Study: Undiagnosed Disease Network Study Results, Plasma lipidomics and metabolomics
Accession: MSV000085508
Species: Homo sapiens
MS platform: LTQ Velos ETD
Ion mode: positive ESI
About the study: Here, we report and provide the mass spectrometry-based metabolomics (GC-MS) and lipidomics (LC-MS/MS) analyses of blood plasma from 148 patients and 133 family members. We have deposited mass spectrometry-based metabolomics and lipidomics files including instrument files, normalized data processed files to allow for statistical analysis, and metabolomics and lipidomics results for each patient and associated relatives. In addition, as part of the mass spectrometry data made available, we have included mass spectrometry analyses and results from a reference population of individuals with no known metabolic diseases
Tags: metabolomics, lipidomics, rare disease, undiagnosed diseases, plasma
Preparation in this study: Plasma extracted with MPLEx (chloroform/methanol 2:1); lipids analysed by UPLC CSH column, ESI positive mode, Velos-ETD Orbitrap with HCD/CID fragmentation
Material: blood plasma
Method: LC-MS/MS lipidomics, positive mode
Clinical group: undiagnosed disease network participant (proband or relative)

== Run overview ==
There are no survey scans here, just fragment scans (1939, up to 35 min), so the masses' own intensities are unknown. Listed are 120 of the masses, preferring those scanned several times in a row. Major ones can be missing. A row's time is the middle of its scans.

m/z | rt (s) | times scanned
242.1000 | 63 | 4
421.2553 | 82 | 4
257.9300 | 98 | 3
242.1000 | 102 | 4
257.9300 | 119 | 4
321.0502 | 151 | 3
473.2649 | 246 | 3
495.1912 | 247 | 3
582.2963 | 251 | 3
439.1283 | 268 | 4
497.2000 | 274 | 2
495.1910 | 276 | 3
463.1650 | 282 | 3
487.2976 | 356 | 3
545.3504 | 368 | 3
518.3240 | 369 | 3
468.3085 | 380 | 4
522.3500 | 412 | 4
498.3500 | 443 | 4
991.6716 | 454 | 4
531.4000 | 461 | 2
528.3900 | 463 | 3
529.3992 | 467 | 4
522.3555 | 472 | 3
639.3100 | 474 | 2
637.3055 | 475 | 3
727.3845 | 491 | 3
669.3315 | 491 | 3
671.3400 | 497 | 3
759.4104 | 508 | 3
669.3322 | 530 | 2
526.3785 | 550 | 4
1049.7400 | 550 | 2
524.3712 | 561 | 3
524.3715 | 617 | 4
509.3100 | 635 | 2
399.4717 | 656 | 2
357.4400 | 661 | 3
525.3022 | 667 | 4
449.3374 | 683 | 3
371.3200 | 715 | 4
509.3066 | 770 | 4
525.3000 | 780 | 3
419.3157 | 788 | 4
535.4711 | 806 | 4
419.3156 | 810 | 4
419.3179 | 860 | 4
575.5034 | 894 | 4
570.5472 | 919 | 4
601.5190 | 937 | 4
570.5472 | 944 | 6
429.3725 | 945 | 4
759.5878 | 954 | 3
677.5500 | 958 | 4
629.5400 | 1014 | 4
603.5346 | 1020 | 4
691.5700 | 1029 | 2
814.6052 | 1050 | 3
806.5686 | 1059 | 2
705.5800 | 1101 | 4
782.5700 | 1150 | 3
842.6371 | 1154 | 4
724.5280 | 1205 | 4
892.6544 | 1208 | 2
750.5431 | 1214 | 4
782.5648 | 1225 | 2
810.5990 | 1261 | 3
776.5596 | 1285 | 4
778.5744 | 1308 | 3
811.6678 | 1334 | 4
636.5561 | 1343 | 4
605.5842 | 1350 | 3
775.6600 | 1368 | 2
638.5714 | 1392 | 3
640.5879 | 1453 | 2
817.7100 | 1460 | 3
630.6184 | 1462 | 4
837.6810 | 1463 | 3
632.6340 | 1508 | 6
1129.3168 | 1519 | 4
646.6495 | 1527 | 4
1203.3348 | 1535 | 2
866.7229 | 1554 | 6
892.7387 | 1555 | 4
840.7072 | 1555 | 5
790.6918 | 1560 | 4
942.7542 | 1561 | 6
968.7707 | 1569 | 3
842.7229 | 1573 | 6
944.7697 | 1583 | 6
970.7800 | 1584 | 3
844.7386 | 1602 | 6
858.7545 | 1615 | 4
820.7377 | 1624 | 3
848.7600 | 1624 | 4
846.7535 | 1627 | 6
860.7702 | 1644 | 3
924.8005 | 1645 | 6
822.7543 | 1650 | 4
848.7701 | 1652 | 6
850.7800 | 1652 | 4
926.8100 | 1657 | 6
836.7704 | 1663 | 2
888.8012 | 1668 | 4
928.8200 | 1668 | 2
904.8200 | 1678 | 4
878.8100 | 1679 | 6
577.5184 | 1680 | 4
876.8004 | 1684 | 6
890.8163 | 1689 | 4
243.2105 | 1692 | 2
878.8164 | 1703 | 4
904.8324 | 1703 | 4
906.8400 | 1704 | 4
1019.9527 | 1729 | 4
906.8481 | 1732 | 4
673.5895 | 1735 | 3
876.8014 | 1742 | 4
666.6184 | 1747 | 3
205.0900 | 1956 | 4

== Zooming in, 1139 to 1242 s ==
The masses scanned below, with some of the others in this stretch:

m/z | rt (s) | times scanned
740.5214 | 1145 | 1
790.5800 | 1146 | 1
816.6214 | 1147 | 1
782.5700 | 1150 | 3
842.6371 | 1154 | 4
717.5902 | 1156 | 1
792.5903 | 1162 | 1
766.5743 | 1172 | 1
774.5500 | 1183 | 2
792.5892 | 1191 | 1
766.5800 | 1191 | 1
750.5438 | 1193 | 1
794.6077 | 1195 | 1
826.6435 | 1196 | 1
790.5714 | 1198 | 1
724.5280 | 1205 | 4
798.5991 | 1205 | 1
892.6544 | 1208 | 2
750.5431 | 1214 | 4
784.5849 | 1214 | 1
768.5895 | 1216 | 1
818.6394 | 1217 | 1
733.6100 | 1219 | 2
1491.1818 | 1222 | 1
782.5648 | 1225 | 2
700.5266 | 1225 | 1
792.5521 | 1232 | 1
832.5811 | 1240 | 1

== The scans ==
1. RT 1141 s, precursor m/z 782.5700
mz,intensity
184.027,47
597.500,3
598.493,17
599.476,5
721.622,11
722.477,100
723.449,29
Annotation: Ion formula C44H81NO8P+; adduct and structure open. A better scan would help confirm this. Some main peaks are unassigned, so the spectrum may be mixed.

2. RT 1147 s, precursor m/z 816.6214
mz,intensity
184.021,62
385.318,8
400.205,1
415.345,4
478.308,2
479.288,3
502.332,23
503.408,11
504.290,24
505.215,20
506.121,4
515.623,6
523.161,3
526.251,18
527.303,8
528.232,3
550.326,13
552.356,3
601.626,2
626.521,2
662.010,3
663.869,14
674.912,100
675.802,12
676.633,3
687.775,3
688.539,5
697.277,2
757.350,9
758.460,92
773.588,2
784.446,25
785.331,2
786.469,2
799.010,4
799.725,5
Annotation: Best ion formula, uncertain: C44H87N3O8P+. Another ion of the same compound would help confirm this. Some main peaks are unassigned, so the spectrum may be mixed.

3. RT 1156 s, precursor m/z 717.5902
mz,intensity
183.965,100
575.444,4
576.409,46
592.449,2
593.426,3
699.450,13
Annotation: Best ion formula, uncertain: C40H82N2O6P+. A better scan would help confirm this.

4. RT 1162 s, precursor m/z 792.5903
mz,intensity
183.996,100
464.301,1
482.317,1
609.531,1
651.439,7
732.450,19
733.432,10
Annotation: Best ion formula, uncertain: C46H83NO7P+. A better scan would help confirm this.

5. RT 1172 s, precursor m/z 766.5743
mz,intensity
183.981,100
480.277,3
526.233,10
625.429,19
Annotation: Best ion formula, uncertain: C44H81NO7P+.

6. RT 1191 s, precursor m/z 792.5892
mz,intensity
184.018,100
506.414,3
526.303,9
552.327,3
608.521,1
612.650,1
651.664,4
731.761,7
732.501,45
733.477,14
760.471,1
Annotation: Best ion formula, uncertain: C46H83NO7P+. A better scan would help confirm this. Some main peaks are unassigned, so the spectrum may be mixed.

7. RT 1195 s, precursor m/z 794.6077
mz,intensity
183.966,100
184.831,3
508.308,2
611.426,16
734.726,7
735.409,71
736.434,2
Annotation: Best ion formula, uncertain: C46H85NO7P+. A better scan would help confirm this.

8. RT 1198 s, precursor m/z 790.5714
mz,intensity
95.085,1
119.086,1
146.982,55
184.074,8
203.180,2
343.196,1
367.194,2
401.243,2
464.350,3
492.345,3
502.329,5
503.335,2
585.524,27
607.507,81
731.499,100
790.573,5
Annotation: Ion C44H82NNaO7P+, likely [M+Na]+ of C44H82NO7P; structure open. (p = 0.75). Class: Glycerophospholipids.
Peaks:
- 146.982 C2H5NaO4P+
- 502.329 C26H49NO6P+
- 585.524 C39H69O3+
- 731.499 C41H73NaO7P+
- 790.573 C44H82NNaO7P+ precursor

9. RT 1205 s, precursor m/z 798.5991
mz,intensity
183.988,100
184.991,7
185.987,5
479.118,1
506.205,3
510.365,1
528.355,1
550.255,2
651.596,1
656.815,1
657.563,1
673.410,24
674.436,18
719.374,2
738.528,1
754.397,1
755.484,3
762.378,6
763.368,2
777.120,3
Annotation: Ion formula C45H85NO8P+; adduct and structure open. A better scan would help confirm this.

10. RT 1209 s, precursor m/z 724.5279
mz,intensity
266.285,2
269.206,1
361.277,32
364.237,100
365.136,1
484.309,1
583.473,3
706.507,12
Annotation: Best ion formula, uncertain: C41H75NO7P+. (p = 0.83).
Peaks:
- 361.277 C26H35N+•

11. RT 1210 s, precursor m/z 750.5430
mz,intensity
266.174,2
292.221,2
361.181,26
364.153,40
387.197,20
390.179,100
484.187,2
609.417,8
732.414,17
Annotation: Ion formula C43H77NO7P+; adduct and structure open. A better scan would help confirm this.

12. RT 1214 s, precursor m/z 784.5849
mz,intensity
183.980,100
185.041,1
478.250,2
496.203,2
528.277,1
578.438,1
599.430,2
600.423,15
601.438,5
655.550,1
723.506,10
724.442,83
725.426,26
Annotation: Probably PC 36:3, C44H82NO8P, as [M+H]+. Some main peaks are unassigned, so the spectrum may be mixed.

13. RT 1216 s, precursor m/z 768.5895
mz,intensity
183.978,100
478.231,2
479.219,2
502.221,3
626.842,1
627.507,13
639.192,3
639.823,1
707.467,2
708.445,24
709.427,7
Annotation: Best ion formula, uncertain: C44H83NO7P+.

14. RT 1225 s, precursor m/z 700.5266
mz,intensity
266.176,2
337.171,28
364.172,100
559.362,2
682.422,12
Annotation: Best ion formula, uncertain: C39H75NO7P+. A better scan would help confirm this.

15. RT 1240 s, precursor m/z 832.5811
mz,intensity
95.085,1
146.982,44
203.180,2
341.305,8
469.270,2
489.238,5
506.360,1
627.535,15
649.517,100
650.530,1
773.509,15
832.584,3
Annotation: A weak lead: PC 38:4, C46H84NO8P, [M+Na]+. (p = 0.50).
Peaks:
- 146.982 C2H5NaO4P+
- 341.305 C21H41O3+
- 489.238 C25H39NaO6P+
- 627.535 C41H71O4+
- 773.509 C43H75NaO8P+
- 832.584 C46H84NNaO8P+ precursor

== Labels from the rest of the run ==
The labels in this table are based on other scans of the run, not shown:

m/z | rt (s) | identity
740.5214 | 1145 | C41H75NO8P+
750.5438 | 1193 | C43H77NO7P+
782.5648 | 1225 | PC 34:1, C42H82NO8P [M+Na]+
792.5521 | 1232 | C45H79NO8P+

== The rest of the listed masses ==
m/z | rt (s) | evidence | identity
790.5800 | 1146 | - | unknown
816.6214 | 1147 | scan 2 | tentatively C44H87N3O8P+ (the spectrum may be mixed)
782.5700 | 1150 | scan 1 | probably C44H81NO8P+ (the spectrum may be mixed)
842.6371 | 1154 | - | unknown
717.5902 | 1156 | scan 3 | tentatively C40H82N2O6P+
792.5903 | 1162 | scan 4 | tentatively C46H83NO7P+
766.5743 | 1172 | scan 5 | tentatively C44H81NO7P+
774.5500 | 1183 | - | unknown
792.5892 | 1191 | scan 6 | tentatively C46H83NO7P+ (the spectrum may be mixed)
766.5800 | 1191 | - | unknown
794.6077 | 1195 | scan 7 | tentatively C46H85NO7P+
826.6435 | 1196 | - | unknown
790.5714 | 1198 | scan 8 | probably C44H82NO7P [M+Na]+
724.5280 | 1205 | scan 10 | tentatively C41H75NO7P+
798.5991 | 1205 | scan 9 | probably C45H85NO8P+
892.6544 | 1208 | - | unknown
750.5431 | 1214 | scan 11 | probably C43H77NO7P+
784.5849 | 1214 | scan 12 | likely PC 36:3, C44H82NO8P [M+H]+ (the spectrum may be mixed)
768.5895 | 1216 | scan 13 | tentatively C44H83NO7P+
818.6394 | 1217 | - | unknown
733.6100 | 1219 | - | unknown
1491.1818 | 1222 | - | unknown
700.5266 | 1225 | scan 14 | tentatively C39H75NO7P+
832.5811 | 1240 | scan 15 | tentatively PC 38:4, C46H84NO8P [M+Na]+